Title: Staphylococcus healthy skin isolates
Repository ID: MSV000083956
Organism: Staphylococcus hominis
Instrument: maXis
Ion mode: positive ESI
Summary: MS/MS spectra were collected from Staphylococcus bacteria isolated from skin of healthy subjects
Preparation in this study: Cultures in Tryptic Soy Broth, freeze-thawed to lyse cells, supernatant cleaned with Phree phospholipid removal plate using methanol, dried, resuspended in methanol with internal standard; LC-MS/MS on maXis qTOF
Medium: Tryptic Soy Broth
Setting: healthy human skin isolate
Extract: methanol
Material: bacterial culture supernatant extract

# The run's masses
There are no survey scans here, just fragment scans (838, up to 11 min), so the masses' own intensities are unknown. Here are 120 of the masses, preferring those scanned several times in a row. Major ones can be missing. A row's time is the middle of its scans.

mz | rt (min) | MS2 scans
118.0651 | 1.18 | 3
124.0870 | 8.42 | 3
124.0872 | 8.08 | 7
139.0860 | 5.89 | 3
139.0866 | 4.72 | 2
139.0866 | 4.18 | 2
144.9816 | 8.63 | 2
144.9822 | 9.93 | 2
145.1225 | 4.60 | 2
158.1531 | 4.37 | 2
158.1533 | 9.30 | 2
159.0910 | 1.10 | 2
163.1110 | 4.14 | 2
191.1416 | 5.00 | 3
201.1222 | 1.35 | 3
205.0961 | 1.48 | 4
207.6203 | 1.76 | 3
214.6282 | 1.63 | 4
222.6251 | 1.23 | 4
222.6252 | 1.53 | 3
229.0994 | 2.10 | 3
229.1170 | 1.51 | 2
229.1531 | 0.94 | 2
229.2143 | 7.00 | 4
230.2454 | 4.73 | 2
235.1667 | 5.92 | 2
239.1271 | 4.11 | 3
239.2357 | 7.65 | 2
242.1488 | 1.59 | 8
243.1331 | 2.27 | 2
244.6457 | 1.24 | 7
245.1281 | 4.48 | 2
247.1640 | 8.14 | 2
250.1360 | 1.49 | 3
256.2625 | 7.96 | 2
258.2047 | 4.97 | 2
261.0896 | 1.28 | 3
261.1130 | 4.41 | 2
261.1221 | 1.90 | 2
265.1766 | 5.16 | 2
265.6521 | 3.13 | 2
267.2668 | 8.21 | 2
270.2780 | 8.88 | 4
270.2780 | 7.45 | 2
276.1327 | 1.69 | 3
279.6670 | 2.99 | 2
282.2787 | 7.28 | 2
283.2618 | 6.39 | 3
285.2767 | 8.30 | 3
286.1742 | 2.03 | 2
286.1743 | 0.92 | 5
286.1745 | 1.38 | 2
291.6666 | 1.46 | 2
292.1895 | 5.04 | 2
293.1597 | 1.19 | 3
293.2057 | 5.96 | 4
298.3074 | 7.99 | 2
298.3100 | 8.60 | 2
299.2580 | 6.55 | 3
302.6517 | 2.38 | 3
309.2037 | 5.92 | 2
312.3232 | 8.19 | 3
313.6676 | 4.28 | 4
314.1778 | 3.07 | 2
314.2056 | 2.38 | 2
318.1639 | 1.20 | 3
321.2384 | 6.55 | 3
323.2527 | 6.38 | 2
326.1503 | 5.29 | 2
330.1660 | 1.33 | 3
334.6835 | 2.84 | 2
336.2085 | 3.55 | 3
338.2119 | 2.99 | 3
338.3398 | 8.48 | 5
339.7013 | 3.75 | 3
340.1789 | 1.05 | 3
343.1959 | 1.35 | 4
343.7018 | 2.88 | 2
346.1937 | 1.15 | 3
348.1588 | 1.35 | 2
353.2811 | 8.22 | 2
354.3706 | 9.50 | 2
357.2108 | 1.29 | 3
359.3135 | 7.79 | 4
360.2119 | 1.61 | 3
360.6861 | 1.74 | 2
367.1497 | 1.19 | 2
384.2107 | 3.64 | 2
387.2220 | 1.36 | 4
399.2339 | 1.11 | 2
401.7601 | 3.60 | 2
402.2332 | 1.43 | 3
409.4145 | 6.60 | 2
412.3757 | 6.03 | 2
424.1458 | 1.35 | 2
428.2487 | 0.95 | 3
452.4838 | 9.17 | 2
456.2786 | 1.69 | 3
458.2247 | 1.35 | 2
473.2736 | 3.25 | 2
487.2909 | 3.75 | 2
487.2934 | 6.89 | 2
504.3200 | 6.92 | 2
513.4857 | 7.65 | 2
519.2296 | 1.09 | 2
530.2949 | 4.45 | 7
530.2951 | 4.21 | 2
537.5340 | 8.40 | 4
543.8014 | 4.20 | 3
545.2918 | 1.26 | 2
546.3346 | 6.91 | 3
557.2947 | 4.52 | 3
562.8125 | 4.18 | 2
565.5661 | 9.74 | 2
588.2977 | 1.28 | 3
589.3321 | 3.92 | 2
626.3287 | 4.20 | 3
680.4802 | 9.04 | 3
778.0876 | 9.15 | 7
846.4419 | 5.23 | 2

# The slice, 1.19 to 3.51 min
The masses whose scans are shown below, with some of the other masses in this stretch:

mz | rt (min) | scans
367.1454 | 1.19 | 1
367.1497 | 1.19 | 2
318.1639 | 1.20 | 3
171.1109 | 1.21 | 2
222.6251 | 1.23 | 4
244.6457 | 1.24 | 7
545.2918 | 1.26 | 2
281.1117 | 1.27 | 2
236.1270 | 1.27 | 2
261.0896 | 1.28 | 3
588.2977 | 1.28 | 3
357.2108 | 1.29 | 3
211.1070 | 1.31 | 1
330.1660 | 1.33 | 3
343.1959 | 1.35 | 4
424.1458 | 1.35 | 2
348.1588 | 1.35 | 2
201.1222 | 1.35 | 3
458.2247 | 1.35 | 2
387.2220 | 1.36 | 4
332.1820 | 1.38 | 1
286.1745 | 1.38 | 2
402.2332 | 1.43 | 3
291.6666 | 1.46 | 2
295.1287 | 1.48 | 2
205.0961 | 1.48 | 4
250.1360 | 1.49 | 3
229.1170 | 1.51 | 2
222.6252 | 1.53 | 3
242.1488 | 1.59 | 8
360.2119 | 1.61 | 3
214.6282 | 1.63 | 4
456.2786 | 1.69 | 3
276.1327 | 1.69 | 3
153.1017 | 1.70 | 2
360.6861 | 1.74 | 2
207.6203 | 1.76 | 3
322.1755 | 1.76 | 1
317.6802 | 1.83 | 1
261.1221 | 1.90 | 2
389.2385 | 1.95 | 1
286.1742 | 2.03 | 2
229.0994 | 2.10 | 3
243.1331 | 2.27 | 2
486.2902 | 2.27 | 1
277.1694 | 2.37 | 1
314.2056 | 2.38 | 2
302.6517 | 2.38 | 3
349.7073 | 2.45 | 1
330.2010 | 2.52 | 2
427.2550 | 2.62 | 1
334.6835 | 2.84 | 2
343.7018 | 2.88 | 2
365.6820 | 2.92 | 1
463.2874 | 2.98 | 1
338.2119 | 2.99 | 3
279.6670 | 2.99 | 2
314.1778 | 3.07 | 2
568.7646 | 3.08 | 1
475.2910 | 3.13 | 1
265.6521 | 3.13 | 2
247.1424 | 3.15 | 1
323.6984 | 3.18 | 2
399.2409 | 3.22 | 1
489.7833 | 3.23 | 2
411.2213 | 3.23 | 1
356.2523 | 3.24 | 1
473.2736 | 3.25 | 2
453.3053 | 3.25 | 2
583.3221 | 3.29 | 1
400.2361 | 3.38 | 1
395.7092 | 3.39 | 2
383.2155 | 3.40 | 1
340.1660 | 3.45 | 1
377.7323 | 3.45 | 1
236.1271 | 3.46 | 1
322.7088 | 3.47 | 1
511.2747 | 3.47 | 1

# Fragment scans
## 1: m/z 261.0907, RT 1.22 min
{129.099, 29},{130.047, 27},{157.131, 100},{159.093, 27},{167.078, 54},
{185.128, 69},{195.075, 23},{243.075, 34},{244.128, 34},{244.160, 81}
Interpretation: No formula scored well. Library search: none.

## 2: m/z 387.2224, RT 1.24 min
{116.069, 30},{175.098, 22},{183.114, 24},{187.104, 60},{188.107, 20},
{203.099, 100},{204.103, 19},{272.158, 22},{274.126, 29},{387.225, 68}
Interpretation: Ion C17H31N4O6+, likely [M+H]+ of C17H30N4O6; structure open. A better scan would help confirm this. (p = 0.83)

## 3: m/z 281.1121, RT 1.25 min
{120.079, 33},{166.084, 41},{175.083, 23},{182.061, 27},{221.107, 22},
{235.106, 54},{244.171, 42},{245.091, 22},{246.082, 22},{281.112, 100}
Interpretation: Neutral losses: 2 H2O to 245.091, CH2O2 to 235.106. Tentatively Asp-Phe, NC(CC(=O)O)C(=O)NC(Cc1ccccc1)C(=O)O or a related isomer (C13H16N2O5, [M+H]+). (p = 0.58) Likely class: Carboxylic acids and derivatives.

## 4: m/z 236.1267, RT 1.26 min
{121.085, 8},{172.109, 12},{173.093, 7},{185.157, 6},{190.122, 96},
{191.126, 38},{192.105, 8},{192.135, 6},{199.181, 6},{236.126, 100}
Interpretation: Neutral losses: CH2O2 to 190.122. Assigned product ions: 190.122 C12H16NO+, 121.085 C5H13O3+. Ion C13H18NO3+, likely [M+H]+ of C13H17NO3; structure open. (p = 0.81)

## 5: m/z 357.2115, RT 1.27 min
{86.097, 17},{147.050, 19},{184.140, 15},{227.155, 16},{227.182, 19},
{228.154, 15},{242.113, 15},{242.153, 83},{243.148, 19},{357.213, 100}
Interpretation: Ion formula probably C16H29N4O5+. This spectrum alone may not be enough to confirm it. (p = 0.69).
Candidates for C16H28N4O5 [M+H]+, with the chance of each:
- 0.06 CC(C)CC(N)C(=O)NCC(=O)N1CCCC1C(=O)NC(C)C(=O)O (in silico)
- 0.05 CCC(C)C(N)C(=O)NCC(=O)N1CCCC1C(=O)NC(C)C(=O)O (in silico)
- 0.89 something else

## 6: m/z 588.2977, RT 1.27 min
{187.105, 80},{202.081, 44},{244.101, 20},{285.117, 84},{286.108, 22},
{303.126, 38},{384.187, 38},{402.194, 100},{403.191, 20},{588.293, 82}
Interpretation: Ion formula probably C24H42N7O10+. (p = 0.78)

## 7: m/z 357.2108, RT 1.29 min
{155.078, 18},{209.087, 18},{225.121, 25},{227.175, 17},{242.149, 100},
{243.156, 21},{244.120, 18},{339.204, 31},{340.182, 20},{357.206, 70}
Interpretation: Neutral losses: NH3 to 340.182, H2O to 339.204. Candidate ion formulas, none certain: C16H29N4O5+ 0.50. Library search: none.

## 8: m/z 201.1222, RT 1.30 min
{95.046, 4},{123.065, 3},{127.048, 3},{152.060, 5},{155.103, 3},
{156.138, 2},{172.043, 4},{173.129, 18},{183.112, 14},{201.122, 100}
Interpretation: Neutral losses: H2O to 183.112, CO to 173.129. Assigned ions: 183.112 C9H15N2O2+, 173.129 C8H17N2O2+. Ion formula probably C9H17N2O3+. (p = 0.51)

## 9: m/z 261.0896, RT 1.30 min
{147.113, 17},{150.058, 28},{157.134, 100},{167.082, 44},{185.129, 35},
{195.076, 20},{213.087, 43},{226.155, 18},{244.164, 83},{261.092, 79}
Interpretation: Neutral losses: CH4S to 213.087. Ion C10H17N2O4S+, likely [M+H]+ of C10H16N2O4S; structure open. (p = 0.81)

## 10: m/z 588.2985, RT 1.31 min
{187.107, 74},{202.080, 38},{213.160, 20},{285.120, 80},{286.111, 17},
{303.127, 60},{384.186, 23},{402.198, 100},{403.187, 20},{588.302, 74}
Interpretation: Ion formula probably C24H42N7O10+. A better scan would help confirm this. (p = 0.76)

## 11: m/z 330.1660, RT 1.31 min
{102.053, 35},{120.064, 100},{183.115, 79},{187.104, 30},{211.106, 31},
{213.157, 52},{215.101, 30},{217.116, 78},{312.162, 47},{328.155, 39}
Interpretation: Ion formula probably C19H24NO4+. A better scan would help confirm this.

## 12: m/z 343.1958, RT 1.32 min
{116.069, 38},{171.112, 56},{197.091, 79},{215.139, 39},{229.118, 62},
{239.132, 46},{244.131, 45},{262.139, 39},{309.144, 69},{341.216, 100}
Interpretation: Low-mass fragments fit 116.069 C5H10NO2+. No formula scored well. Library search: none.

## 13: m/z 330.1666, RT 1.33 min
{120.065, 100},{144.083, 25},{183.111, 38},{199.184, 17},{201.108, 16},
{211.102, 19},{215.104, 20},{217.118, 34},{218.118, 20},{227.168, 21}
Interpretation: Ion formula probably C14H24N3O6+. A better scan would help confirm this. (p = 0.72)

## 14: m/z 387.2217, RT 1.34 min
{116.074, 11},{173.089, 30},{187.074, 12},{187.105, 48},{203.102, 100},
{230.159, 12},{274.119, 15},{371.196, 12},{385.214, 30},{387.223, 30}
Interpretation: Ion C17H31N4O6+, likely [M+H]+ of C17H30N4O6; structure open. (p = 0.89) Likely class: Polypeptides. A better scan would help confirm this.

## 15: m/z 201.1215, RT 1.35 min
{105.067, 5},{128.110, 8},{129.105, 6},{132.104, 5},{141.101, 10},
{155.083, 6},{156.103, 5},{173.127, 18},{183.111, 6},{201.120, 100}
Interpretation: Neutral losses: H2O to 183.111, CO to 173.127, C2H4O2 to 141.101. No formula scored well. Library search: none.

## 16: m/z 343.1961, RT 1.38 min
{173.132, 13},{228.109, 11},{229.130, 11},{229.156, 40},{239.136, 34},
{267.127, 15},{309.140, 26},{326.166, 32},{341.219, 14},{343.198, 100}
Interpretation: Ion formula probably C15H27N4O5+. A better scan would help confirm this. (p = 0.73)

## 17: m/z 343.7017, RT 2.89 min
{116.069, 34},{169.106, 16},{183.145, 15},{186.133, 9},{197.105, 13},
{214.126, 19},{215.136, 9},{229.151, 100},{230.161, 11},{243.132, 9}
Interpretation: Low-mass fragments fit 116.069 C5H10NO2+. No formula scored well. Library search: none.

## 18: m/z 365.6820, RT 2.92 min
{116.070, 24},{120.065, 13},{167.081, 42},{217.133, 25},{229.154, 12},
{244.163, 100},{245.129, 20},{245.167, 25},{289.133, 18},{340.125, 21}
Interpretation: Low-mass fragments fit 120.065 C4H10NO3+, 116.070 C5H10NO2+. No formula scored well. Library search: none.

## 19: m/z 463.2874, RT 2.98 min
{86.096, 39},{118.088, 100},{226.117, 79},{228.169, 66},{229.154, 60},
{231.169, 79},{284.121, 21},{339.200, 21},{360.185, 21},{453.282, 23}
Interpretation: Ion formula probably C22H40N4NaO5+. Another ion of the same compound would help confirm this. (p = 0.65)

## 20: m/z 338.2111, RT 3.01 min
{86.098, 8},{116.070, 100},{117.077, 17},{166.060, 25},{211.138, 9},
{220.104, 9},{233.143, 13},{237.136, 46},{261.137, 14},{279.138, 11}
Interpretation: Neutral losses: C3H9N to 279.138. Low-mass fragments fit 116.070 C5H10NO2+, 86.098 C5H12N+. No formula scored well. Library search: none.

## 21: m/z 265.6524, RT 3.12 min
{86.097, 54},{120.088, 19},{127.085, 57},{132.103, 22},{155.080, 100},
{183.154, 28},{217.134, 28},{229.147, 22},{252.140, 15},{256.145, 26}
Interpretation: No formula scored well. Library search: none.

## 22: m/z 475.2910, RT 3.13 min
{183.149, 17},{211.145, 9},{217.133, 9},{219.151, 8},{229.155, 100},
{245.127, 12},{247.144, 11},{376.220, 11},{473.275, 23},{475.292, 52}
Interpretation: Candidate ion formulas, none certain: C25H39N4O5+ 0.08. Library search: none.

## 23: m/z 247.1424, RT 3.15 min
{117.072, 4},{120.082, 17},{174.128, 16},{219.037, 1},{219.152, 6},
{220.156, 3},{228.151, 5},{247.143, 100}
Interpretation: Ion formula probably C14H19N2O2+. (p = 0.74)

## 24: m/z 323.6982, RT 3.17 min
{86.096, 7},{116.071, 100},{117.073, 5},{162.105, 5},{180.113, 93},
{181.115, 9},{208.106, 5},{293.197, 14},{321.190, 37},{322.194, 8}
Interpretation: Low-mass fragments fit 116.071 C5H10NO2+, 86.096 C5H12N+. No formula scored well. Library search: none.

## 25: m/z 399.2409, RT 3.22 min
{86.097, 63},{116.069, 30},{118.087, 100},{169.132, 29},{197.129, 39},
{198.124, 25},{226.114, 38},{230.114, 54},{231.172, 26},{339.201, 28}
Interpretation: Low-mass fragments fit 118.087 C5H12NO2+, 116.069 C5H10NO2+, 86.097 C5H12N+. Possible markers: 86.097 (leucine or isoleucine immonium). No formula scored well. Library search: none.

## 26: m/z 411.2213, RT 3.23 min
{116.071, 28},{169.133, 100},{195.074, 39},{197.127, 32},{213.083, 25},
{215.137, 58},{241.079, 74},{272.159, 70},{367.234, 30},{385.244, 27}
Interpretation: Neutral losses: CO2 to 367.234. Low-mass fragments fit 116.071 C5H10NO2+. No formula scored well. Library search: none.

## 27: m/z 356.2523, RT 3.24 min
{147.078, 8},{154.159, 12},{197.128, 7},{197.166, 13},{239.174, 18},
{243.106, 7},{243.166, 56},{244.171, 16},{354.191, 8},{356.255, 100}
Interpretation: The ion is C18H34N3O4+. A better scan would help confirm this.

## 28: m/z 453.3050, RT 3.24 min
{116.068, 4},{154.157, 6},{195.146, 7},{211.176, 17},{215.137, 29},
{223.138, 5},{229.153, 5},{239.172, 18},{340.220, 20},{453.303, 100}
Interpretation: Ion C23H41N4O5+, likely [M+H]+ of C23H40N4O5; structure open. (p = 0.72)

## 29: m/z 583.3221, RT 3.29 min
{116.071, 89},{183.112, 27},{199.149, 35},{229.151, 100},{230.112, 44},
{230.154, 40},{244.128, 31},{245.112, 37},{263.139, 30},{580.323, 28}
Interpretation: Low-mass fragments fit 116.071 C5H10NO2+. No formula scored well. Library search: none.

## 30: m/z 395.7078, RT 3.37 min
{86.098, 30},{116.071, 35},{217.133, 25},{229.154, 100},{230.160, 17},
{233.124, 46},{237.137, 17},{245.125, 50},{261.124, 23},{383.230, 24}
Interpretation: Low-mass fragments fit 116.071 C5H10NO2+. No formula scored well. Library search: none.

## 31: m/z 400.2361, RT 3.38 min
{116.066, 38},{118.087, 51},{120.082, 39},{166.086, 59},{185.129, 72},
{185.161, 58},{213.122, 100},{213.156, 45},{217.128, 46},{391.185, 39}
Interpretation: Low-mass fragments fit 118.087 C5H12NO2+. No formula scored well. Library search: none.

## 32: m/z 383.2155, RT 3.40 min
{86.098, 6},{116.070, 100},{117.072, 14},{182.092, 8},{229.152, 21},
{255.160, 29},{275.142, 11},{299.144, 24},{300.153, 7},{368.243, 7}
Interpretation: Low-mass fragments fit 116.070 C5H10NO2+, 86.098 C5H12N+. No formula scored well. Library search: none.

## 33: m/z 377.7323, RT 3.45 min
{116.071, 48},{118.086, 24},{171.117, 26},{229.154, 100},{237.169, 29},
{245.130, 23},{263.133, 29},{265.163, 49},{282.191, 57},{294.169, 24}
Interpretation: Low-mass fragments fit 118.086 C5H12NO2+, 116.071 C5H10NO2+. No formula scored well. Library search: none.

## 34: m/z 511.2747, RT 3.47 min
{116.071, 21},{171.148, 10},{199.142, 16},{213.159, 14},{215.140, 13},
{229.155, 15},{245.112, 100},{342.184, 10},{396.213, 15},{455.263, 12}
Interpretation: Low-mass fragments fit 116.071 C5H10NO2+. No formula scored well. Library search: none.

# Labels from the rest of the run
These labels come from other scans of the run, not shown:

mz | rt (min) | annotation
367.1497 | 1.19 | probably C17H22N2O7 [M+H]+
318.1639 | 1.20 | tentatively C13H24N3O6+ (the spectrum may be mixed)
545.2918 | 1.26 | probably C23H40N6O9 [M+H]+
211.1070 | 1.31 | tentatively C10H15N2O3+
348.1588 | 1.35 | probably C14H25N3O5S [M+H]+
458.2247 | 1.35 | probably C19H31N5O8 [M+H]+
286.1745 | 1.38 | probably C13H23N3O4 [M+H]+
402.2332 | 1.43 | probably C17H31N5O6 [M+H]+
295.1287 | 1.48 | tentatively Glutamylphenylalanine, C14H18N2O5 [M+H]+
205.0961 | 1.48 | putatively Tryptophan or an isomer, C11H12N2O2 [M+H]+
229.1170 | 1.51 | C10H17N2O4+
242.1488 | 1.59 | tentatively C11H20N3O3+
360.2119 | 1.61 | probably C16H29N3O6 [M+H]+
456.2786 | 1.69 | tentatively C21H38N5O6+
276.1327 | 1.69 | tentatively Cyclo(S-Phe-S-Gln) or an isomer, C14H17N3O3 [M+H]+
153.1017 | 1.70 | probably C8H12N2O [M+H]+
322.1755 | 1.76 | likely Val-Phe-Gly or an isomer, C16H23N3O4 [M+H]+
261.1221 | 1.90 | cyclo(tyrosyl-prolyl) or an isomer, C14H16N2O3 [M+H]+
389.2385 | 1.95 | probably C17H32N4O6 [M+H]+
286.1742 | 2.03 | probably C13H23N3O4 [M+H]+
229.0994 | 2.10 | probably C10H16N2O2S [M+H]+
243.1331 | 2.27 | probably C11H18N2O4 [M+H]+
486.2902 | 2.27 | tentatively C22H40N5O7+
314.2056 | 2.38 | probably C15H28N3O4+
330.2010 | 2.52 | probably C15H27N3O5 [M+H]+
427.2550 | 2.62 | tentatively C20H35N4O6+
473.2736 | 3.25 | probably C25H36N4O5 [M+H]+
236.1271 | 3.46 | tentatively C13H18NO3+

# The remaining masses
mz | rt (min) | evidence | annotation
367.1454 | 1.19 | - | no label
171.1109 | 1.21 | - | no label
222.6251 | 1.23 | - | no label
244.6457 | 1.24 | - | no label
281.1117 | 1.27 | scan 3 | tentatively Asp-Phe or an isomer, C13H16N2O5 [M+H]+
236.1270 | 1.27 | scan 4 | probably C13H17NO3 [M+H]+
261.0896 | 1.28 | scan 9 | probably C10H16N2O4S [M+H]+
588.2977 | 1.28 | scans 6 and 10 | tentatively C24H42N7O10+
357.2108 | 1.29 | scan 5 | tentatively C16H29N4O5+
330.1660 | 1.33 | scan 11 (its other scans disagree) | tentatively C19H24NO4+
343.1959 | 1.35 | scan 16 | tentatively C15H27N4O5+
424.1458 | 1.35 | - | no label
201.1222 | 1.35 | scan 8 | tentatively C9H17N2O3+
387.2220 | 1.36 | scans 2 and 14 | probably C17H30N4O6 [M+H]+
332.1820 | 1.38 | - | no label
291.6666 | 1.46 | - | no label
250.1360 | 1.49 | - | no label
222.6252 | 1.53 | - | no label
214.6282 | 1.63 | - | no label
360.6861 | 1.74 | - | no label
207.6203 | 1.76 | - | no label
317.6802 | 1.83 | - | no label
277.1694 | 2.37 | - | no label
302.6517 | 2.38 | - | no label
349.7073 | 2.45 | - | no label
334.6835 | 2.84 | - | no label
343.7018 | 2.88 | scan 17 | no label
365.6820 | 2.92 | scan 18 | no label
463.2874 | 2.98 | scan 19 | tentatively C22H40N4NaO5+
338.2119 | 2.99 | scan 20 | no label
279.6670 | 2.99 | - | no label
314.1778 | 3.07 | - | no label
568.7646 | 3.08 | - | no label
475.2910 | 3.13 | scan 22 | no label
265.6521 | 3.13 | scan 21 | no label
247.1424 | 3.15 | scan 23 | tentatively C14H19N2O2+
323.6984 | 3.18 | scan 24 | no label
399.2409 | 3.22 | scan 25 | no label
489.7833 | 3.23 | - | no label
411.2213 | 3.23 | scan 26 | no label
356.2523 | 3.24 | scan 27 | probably C18H34N3O4+
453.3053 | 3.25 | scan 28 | probably C23H40N4O5 [M+H]+
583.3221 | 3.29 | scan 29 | no label
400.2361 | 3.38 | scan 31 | no label
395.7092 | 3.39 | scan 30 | no label
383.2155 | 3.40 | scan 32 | no label
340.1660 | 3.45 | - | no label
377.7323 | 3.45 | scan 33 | no label
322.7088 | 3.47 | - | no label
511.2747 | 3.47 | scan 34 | no label